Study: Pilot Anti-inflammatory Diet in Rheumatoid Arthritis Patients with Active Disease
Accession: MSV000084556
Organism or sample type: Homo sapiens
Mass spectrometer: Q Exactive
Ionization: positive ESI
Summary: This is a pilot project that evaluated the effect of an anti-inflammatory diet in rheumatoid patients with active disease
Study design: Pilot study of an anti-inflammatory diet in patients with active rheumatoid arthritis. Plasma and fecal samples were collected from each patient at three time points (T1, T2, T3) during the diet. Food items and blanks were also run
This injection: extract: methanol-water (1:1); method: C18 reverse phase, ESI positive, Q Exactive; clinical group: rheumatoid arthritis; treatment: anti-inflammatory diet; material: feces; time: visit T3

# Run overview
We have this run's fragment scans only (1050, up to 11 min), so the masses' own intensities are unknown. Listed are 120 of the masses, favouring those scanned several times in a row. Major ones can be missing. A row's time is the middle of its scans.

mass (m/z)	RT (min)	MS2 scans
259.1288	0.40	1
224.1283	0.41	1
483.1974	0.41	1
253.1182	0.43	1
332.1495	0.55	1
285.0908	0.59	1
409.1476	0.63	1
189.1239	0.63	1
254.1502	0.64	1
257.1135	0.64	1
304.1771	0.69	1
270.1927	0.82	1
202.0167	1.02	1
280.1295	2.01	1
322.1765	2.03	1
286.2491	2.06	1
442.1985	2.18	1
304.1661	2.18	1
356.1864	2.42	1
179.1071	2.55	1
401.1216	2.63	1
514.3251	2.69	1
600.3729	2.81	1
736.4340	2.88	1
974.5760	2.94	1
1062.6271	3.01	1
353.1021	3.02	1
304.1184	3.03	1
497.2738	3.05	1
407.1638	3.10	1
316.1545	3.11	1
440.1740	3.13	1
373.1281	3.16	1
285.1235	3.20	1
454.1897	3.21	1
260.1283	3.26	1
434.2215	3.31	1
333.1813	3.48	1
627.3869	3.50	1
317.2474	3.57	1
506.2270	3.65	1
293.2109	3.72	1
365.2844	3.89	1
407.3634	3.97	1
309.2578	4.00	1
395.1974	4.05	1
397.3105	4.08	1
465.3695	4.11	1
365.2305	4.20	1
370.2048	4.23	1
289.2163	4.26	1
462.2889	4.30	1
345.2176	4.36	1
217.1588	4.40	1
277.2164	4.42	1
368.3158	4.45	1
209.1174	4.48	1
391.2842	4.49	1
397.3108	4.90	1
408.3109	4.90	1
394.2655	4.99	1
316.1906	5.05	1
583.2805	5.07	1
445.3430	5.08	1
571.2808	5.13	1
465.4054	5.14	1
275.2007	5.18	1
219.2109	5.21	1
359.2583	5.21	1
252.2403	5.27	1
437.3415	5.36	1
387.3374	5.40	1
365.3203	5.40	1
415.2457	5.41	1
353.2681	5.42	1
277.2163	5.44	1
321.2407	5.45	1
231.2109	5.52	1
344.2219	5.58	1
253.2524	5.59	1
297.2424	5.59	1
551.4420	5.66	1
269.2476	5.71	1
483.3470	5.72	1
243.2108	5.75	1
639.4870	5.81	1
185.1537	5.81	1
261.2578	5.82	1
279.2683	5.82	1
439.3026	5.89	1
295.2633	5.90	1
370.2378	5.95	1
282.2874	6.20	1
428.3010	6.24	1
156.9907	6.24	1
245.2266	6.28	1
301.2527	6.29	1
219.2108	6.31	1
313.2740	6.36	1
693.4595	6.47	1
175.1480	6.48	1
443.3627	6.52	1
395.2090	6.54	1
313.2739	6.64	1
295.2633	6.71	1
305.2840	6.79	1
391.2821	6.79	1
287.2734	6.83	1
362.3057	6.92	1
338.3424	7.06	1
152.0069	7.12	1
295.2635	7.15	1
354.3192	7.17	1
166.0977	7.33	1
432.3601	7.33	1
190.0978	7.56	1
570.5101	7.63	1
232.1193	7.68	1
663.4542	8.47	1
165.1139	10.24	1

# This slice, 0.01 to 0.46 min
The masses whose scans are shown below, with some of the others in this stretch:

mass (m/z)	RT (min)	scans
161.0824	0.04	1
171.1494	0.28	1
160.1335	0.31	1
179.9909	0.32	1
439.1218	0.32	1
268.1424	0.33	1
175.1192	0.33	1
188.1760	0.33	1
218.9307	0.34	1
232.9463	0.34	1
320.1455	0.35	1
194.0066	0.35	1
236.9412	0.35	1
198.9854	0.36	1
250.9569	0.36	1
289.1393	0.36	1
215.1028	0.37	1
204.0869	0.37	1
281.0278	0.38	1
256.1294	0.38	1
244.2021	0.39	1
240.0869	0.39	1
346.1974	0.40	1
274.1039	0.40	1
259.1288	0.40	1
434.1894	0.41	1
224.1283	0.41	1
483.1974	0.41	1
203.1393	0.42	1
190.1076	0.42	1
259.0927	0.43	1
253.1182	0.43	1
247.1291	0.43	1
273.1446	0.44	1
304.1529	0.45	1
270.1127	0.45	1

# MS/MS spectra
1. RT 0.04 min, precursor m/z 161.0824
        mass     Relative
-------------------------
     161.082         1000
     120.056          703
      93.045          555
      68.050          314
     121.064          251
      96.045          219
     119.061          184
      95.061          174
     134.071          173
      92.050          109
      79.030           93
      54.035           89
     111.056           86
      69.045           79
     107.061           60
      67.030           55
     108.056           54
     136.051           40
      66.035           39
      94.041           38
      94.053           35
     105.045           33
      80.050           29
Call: Composition C8H9N4+; not identified further. Confidence 1.00.
Annotated peaks: 54.035 C3H4N+; 66.035 C4H4N+; 67.030 C3H3N2+; 68.050 C4H6N+; 69.045 C3H5N2+; 79.030 C4H3N2+; 80.050 C5H6N+; 92.050 C6H6N+; 93.045 C5H5N2+; 94.041 C4H4N3+; 95.061 C5H7N2+; 105.045 C6H5N2+; 107.061 C6H7N2+; 108.056 C5H6N3+; 119.061 C7H7N2+; 120.056 C6H6N3+; 121.064 C6H7N3+•; 134.071 C7H8N3+; 161.082 precursor

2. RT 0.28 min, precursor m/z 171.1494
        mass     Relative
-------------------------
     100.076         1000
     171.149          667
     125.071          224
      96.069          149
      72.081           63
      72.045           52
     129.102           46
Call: Ion C9H19N2O+, likely [M+H]+ of C9H18N2O; structure open. Confidence 0.72.
Annotated peaks: 72.045 C3H6NO+; 72.081 C4H10N+; 100.076 C5H10NO+; 129.102 C6H13N2O+; 171.149 precursor
Chance of each structure for C9H18N2O [M+H]+: N-(3-pyrrolidin-1-ylpropyl)acetamide, CC(=O)NCCCN1CCCC1 (in silico) 0.11; something else 0.89

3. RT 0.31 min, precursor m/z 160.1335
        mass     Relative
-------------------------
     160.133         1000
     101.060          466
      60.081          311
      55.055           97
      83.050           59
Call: Composition C8H18NO2+; not identified further. Confidence 1.00.
Annotated peaks: 55.055 C4H7+; 60.081 C3H10N+; 83.050 C5H7O+; 101.060 C5H9O2+; 160.133 precursor

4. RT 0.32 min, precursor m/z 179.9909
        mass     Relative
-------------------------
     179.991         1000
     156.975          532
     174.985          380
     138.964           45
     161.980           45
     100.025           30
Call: Likely inorganic or metal-containing ion. Confidence 0.80.

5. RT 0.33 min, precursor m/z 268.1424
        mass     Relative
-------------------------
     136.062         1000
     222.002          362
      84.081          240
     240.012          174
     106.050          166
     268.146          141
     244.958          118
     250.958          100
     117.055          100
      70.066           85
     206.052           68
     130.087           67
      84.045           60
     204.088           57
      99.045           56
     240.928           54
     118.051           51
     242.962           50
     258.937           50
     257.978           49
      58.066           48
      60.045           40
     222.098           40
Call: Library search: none. No formula scored well. Low-mass fragments fit 136.062 C5H6N5+, 130.087 C6H12NO2+, 118.051 C4H8NO3+, 117.055 C5H9O3+, 106.050 C3H8NO3+, 84.081 C5H10N+. Often a marker: 136.062 (protonated adenine), 84.081 (lysine or pipecolate immonium); isomers are possible.

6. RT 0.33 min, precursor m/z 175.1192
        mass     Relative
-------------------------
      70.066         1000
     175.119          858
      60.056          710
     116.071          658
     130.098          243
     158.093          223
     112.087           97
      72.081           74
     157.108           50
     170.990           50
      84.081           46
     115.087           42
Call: Arginine, C6H14N4O2, [M+H]+, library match (level 2). SMILES O=C(O)C(N)CCCNC(=N)N. Class: Organic acids and derivatives / Carboxylic acids and derivatives.
Annotated peaks: 70.066 C4H8N+; 72.081 C4H10N+; 112.087 C5H10N3+; 115.087 C5H11N2O+; 116.071 C5H10NO2+ from *CCCC(N)C(=O)O; 130.098 C5H12N3O+; 157.108 C6H13N4O+; 158.093 C6H12N3O2+; 175.119 precursor

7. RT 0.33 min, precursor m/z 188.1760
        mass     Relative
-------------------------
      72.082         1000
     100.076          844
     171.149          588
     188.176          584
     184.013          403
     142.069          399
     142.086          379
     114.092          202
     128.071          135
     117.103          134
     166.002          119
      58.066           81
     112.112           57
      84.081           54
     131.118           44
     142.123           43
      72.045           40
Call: [M+H]+ of C9H21N3O. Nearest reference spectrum N1-Acetylspermidine, CC(=O)NCCCNCCCCN; the fit is partial, so an isomer is as likely. Belongs to Organic acids and derivatives > Carboximidic acids and derivatives.
Annotated peaks: 58.066 C3H8N+; 72.045 C3H6NO+; 72.082 C4H10N+; 84.081 C5H10N+; 100.076 C5H10NO+; 112.112 C7H14N+; 114.092 C6H12NO+; 117.103 C5H13N2O+; 131.118 C6H15N2O+; 171.149 C9H19N2O+; 188.176 precursor

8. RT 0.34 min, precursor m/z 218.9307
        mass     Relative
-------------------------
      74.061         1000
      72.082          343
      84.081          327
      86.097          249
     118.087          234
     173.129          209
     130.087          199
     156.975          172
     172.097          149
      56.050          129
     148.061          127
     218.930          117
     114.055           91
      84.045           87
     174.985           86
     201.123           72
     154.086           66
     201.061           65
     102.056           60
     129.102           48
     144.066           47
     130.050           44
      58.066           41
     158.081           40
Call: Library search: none. No formula scored well.

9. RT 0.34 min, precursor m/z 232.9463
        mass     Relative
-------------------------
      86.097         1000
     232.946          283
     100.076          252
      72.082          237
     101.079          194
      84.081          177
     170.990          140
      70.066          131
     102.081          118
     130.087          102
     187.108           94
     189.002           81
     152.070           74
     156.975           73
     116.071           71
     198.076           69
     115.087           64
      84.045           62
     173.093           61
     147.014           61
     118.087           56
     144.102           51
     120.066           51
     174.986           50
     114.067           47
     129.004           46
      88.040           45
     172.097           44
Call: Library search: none. No formula scored well.

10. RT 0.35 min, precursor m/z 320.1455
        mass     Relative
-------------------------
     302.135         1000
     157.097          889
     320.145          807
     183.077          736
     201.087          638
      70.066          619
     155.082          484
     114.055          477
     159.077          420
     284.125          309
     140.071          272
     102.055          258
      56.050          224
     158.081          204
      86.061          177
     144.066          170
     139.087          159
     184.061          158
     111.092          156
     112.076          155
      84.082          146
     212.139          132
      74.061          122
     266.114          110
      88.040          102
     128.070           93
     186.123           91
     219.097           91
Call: Ion C12H22N3O7+, likely [M+H]+ of C12H21N3O7; structure open. Confidence 0.91. Class: Carboxylic acids and derivatives.
Annotated peaks: 56.050 C3H6N+; 70.066 C4H8N+; 74.061 C3H8NO+; 84.082 C5H10N+; 86.061 C4H8NO+; 88.040 C3H6NO2+; 102.055 C4H8NO2+; 111.092 C6H11N2+; 112.076 C6H10NO+; 114.055 C5H8NO2+; 128.070 C6H10NO2+; 139.087 C7H11N2O+; 140.071 C7H10NO2+; 144.066 C6H10NO3+; 155.082 C7H11N2O2+; 157.097 C7H13N2O2+; 158.081 C7H12NO3+; 159.077 C6H11N2O3+; 183.077 C8H11N2O3+; 184.061 C8H10NO4+; 186.123 C8H16N3O2+; 201.087 C8H13N2O4+; 212.139 C10H18N3O2+; 266.114 C12H16N3O4+; 284.125 C12H18N3O5+; 302.135 C12H20N3O6+; 320.145 precursor
Chance of each structure for C12H21N3O7 [M+H]+: NC(CCNC(C(=O)O)C(O)CN1CCC1C(=O)O)C(=O)O (in silico) 0.13; NC(C(=O)O)C(O)CNC(CCN1CCC1C(=O)O)C(=O)O 0.06; NC(CC(NCC(O)CN1CCC1C(=O)O)C(=O)O)C(=O)O (in silico) 0.04; something else 0.77

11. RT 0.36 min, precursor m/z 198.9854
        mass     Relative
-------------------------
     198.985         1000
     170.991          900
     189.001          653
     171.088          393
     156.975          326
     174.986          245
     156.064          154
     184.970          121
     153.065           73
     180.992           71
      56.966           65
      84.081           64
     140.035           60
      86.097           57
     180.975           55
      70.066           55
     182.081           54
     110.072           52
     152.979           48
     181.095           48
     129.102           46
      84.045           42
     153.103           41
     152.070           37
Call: Likely calcium adduct ion: CaC5H7N2O2S+. Confidence 0.53.

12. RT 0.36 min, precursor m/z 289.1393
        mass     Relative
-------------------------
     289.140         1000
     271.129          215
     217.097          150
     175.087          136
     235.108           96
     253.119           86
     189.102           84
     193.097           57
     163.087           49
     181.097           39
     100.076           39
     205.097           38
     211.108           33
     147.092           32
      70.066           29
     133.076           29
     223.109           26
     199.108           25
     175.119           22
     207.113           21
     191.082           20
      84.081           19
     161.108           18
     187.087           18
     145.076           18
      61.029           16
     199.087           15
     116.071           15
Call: Ion C12H21N2O6+, likely [M+H]+ of C12H20N2O6; structure open. Confidence 0.98. Class: Diazines.
Annotated peaks: 61.029 C2H5O2+; 70.066 C4H8N+; 84.081 C5H10N+; 100.076 C5H10NO+; 116.071 C5H10NO2+; 133.076 C8H9N2+; 145.076 C9H9N2+; 147.092 C9H11N2+; 161.108 C10H13N2+; 163.087 C9H11N2O+; 175.087 C10H11N2O+; 181.097 C9H13N2O2+; 187.087 C11H11N2O+; 189.102 C11H13N2O+; 191.082 C10H11N2O2+; 193.097 C10H13N2O2+; 199.087 C12H11N2O+; 199.108 C9H15N2O3+; 205.097 C11H13N2O2+; 207.113 C11H15N2O2+; 211.108 C10H15N2O3+; 217.097 C12H13N2O2+; 223.109 C11H15N2O3+; 235.108 C12H15N2O3+; 253.119 C12H17N2O4+; 271.129 C12H19N2O5+; 289.140 precursor
Chance of each structure for C12H20N2O6 [M+H]+: 4-[6-(2,3,4-trihydroxybutyl)pyrazin-2-yl]butane-1,2,3-triol, OCC(O)C(O)Cc1cncc(CC(O)C(O)CO)n1 0.09; 4-[5-(2,3,4-trihydroxybutyl)pyrazin-2-yl]butane-1,2,3-triol, OCC(O)C(O)Cc1cnc(CC(O)C(O)CO)cn1 (in silico) 0.08; 1-[5-(3,4-dihydroxybutyl)pyrazin-2-yl]butane-1,2,3,4-tetrol, OCC(O)CCc1cnc(C(O)C(O)C(O)CO)cn1 0.04; something else 0.79

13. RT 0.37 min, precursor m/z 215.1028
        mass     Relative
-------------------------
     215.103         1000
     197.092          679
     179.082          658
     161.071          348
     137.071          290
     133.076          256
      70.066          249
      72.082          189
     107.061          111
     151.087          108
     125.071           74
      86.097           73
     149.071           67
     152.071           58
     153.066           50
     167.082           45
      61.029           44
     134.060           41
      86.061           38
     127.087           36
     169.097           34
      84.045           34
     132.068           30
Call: Ion C9H15N2O4+, likely [M+H]+ of C9H14N2O4; structure open. Confidence 0.98.
Annotated peaks: 61.029 C2H5O2+; 70.066 C4H8N+; 72.082 C4H10N+; 84.045 C4H6NO+; 86.061 C4H8NO+; 86.097 C5H12N+; 107.061 C6H7N2+; 125.071 C6H9N2O+; 127.087 C6H11N2O+; 133.076 C8H9N2+; 134.060 C8H8NO+; 137.071 C7H9N2O+; 149.071 C8H9N2O+; 151.087 C8H11N2O+; 152.071 C8H10NO2+; 153.066 C7H9N2O2+; 161.071 C9H9N2O+; 167.082 C8H11N2O2+; 169.097 C8H13N2O2+; 179.082 C9H11N2O2+; 197.092 C9H13N2O3+; 215.103 precursor

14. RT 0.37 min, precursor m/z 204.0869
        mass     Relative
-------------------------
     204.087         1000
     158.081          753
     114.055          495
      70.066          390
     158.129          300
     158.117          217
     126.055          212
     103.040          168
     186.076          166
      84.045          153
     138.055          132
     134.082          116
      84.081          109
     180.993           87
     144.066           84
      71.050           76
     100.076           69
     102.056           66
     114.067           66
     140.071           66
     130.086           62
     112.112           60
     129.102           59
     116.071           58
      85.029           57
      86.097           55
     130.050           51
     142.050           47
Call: Composition C8H14NO5+; not identified further. Confidence 0.99. Class: Carboxylic acids and derivatives.
Annotated peaks: 70.066 C4H8N+; 71.050 C4H7O+; 84.045 C4H6NO+; 84.081 C5H10N+; 85.029 C4H5O2+; 86.097 C5H12N+; 100.076 C5H10NO+; 102.056 C4H8NO2+; 103.040 C4H7O3+; 114.055 C5H8NO2+; 116.071 C5H10NO2+; 126.055 C6H8NO2+; 130.050 C5H8NO3+; 130.086 C6H12NO2+; 134.082 C5H12NO3+; 138.055 C7H8NO2+; 140.071 C7H10NO2+; 142.050 C6H8NO3+; 144.066 C6H10NO3+; 158.081 C7H12NO3+; 186.076 C8H12NO4+; 204.087 precursor

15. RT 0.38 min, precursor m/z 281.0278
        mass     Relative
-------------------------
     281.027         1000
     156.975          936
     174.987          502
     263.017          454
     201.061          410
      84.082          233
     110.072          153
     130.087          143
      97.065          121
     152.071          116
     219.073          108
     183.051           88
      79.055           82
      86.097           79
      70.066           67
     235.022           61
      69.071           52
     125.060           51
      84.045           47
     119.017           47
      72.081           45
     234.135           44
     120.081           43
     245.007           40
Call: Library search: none. No formula scored well. Precursor loses HPO3 to 201.061. Low-mass fragments fit 125.060 C7H9O2+, 97.065 C6H9O+, 79.055 C6H7+, 69.071 C5H9+.

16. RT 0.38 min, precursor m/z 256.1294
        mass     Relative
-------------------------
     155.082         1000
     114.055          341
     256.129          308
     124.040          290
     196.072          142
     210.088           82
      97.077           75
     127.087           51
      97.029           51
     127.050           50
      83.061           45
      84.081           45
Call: Composition C11H18N3O4+; not identified further. Confidence 0.96. Class: Carboxylic acids and derivatives.
Annotated peaks: 83.061 C4H7N2+; 84.081 C5H10N+; 97.029 C5H5O2+; 97.077 C5H9N2+; 114.055 C5H8NO2+; 124.040 C6H6NO2+; 127.050 C5H7N2O2+; 127.087 C6H11N2O+; 155.082 C7H11N2O2+; 196.072 C8H10N3O3+; 210.088 C9H12N3O3+; 256.129 precursor

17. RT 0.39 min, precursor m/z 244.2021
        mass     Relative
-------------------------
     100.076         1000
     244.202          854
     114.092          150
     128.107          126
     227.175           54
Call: Ion C12H26N3O2+, likely [M+H]+ of C12H25N3O2; structure open. Confidence 0.95. Class: Carboxylic acids and derivatives.
Annotated peaks: 100.076 C5H10NO+; 114.092 C6H12NO+; 128.107 C7H14NO+; 227.175 C12H23N2O2+; 244.202 precursor
Chance of each structure for C12H25N3O2 [M+H]+: CCC(=O)NCCCCNCCCNC(C)=O (in silico) 0.11; CCC(=O)NCCCNCCCCNC(C)=O (in silico) 0.05; something else 0.84

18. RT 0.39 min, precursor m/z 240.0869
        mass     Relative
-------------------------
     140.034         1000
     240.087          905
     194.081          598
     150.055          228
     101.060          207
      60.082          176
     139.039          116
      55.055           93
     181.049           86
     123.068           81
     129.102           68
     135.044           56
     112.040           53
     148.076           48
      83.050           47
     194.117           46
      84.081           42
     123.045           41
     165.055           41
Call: Ion C11H14NO5+, likely [M+H]+ of C11H13NO5; structure open. Confidence 0.91.
Annotated peaks: 55.055 C4H7+; 60.082 C3H10N+; 83.050 C5H7O+; 84.081 C5H10N+; 101.060 C5H9O2+; 112.040 C5H6NO2+; 123.045 C7H7O2+; 135.044 C8H7O2+; 139.039 C7H7O3+; 140.034 C6H6NO3+; 148.076 C9H10NO+; 150.055 C8H8NO2+; 165.055 C9H9O3+; 194.081 C10H12NO3+; 240.087 precursor

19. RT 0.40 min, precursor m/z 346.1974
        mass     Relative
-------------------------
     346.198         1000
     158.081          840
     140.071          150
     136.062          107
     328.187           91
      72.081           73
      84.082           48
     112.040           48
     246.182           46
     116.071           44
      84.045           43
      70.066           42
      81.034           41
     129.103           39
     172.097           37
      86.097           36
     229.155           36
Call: Ion C15H28N3O6+, likely [M+H]+ of C15H27N3O6; structure open. Confidence 0.86. Class: Carboxylic acids and derivatives.
Annotated peaks: 70.066 C4H8N+; 72.081 C4H10N+; 81.034 C5H5O+; 84.045 C4H6NO+; 84.082 C5H10N+; 86.097 C5H12N+; 112.040 C5H6NO2+; 116.071 C5H10NO2+; 129.103 C6H13N2O+; 140.071 C7H10NO2+; 158.081 C7H12NO3+; 172.097 C8H14NO3+; 229.155 C11H21N2O3+; 246.182 C11H24N3O3+; 328.187 C15H26N3O5+; 346.198 precursor
Chance of each structure for C15H27N3O6 [M+H]+: O=C(O)CCC(=O)NCCCCNCCCNC(=O)CCC(=O)O (in silico) 0.14; CC(=O)NC(CCCCNCCCNC(=O)CCC(=O)O)C(=O)O (in silico) 0.03; something else 0.83

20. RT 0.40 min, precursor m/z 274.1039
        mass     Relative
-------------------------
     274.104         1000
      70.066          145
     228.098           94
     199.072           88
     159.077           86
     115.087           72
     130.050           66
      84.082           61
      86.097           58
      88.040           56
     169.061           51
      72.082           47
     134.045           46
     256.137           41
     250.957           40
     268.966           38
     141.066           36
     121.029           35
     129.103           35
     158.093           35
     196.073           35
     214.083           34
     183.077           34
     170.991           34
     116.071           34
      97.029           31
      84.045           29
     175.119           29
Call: Best ion formula, uncertain: C10H16N3O6+. Confidence 0.86.
Annotated peaks: 70.066 C4H8N+; 72.082 C4H10N+; 84.045 C4H6NO+; 84.082 C5H10N+; 86.097 C5H12N+; 88.040 C3H6NO2+; 97.029 C5H5O2+; 115.087 C5H11N2O+; 116.071 C5H10NO2+; 121.029 C7H5O2+; 129.103 C6H13N2O+; 130.050 C5H8NO3+; 134.045 C4H8NO4+; 141.066 C6H9N2O2+; 158.093 C6H12N3O2+; 159.077 C6H11N2O3+; 169.061 C7H9N2O3+; 170.991 C4HN3O5+•; 183.077 C8H11N2O3+; 196.073 C8H10N3O3+; 199.072 C8H11N2O4+; 214.083 C8H12N3O4+; 228.098 C9H14N3O4+; 274.104 precursor

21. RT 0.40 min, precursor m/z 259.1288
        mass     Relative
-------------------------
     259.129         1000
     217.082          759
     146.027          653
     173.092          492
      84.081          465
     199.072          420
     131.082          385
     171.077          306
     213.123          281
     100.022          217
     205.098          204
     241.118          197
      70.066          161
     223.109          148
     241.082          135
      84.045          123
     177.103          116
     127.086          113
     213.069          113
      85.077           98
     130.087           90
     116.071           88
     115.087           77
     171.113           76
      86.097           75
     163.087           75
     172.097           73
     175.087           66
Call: Ion C11H19N2O5+, likely [M+H]+ of C11H18N2O5; structure open. Confidence 0.90. Class: Carboxylic acids and derivatives.
Annotated peaks: 70.066 C4H8N+; 84.045 C4H6NO+; 84.081 C5H10N+; 85.077 C4H9N2+; 86.097 C5H12N+; 115.087 C5H11N2O+; 116.071 C5H10NO2+; 127.086 C6H11N2O+; 130.087 C6H12NO2+; 131.082 C5H11N2O2+; 163.087 C9H11N2O+; 171.077 C7H11N2O3+; 171.113 C8H15N2O2+; 172.097 C8H14NO3+; 173.092 C7H13N2O3+; 175.087 C10H11N2O+; 177.103 C10H13N2O+; 199.072 C8H11N2O4+; 205.098 C11H13N2O2+; 213.123 C10H17N2O3+; 217.082 C8H13N2O5+; 223.109 C11H15N2O3+; 241.118 C11H17N2O4+; 259.129 precursor
Chance of each structure for C11H18N2O5 [M+H]+: 2-(piperidine-2-carbonylamino)pentanedioic acid, O=C(O)CCC(NC(=O)C1CCCCN1)C(=O)O 0.08; gamma-L-Glutamyl-L-pipecolic acid, NC(CCC(=O)N1CCCCC1C(=O)O)C(=O)O 0.07; something else 0.85

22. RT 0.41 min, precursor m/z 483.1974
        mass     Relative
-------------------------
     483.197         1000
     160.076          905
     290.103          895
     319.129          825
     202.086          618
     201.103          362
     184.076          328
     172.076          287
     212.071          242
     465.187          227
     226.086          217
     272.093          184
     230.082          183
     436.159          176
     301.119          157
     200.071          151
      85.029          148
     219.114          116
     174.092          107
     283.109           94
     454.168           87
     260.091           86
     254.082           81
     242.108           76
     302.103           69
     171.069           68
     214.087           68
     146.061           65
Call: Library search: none. Formula candidates: C22H31N2O10+, score 0.78. Top candidate: [M+H]+ of C22H30N2O10. Assuming C22H31N2O10+: assigned product ions: 465.187 C22H29N2O9+, 319.129 C16H19N2O5+, 302.103 C16H16NO5+, 301.119 C16H17N2O4+, 290.103 C15H16NO5+, 272.093 C15H14NO4+, 260.091 C14H14NO4+, 254.082 C15H12NO3+, 230.082 C13H12NO3+, 226.086 C14H12NO2+, 219.114 C12H15N2O2+, 214.087 C13H12NO2+, 212.071 C13H10NO2+, 202.086 C12H12NO2+, 201.103 C12H13N2O+, 200.071 C12H10NO2+, 184.076 C12H10NO+, 174.092 C11H12NO+, 172.076 C11H10NO+, 160.076 C10H10NO+, 146.061 C9H8NO+, 85.029 C4H5O2+. Precursor loses H2O to 465.187.

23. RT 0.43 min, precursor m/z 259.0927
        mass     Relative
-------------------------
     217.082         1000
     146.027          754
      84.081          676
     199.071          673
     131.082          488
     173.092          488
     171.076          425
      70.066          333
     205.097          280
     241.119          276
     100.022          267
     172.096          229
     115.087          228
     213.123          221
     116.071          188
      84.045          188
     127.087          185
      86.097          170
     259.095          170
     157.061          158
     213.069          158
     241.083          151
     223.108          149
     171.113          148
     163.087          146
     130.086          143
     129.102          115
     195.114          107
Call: Ion C10H15N2O6+, likely [M+H]+ of C10H14N2O6; structure open. Confidence 0.72.
Annotated peaks: 70.066 C4H8N+; 84.045 C4H6NO+; 84.081 C5H10N+; 86.097 C5H12N+; 115.087 C5H11N2O+; 116.071 C5H10NO2+; 127.087 C6H11N2O+; 129.102 C6H13N2O+; 130.086 C6H12NO2+; 131.082 C5H11N2O2+; 157.061 C6H9N2O3+; 163.087 C9H11N2O+; 171.076 C7H11N2O3+; 171.113 C8H15N2O2+; 172.096 C8H14NO3+; 173.092 C7H13N2O3+; 199.071 C8H11N2O4+; 217.082 C8H13N2O5+; 241.083 C10H13N2O5+; 259.095 precursor

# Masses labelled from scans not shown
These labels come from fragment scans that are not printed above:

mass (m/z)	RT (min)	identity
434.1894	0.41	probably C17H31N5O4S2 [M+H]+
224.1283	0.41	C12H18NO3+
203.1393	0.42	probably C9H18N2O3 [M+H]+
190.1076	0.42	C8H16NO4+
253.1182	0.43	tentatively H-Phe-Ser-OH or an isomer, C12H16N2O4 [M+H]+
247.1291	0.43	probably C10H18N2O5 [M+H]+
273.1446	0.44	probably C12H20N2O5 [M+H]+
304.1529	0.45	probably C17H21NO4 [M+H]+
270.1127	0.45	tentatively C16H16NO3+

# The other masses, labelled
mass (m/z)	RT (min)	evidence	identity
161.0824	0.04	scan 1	C8H9N4+
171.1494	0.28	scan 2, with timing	probably [M+H-NH3]+ of the molecule that gives 188.1760 (tentatively N1-Acetylspermidine or an isomer)
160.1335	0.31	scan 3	C8H18NO2+
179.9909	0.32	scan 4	probably an inorganic or metal-containing ion
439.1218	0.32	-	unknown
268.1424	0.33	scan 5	unknown
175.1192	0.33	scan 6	putatively Arginine, C6H14N4O2 [M+H]+
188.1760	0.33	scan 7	tentatively N1-Acetylspermidine or an isomer, C9H21N3O [M+H]+
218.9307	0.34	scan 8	unknown
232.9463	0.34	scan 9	unknown
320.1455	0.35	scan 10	probably C12H21N3O7 [M+H]+
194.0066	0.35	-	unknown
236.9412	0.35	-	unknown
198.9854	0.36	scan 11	probably a calcium adduct ion
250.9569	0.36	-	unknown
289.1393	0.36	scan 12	probably C12H20N2O6 [M+H]+
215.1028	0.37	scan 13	probably C9H14N2O4 [M+H]+
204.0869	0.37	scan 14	C8H14NO5+
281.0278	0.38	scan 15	unknown
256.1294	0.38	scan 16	C11H18N3O4+
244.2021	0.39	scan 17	probably C12H25N3O2 [M+H]+
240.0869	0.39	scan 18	probably C11H13NO5 [M+H]+
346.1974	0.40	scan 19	probably C15H27N3O6 [M+H]+
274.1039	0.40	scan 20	tentatively C10H16N3O6+
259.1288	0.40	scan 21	probably C11H18N2O5 [M+H]+
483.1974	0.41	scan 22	unknown
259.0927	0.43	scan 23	probably C10H14N2O6 [M+H]+

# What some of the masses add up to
- At 0.33 min, 2 masses probably come from one molecule, tentatively N1-Acetylspermidine or an isomer (C9H21N3O): 188.1760 [M+H]+ and 171.1494 [M+H-NH3]+.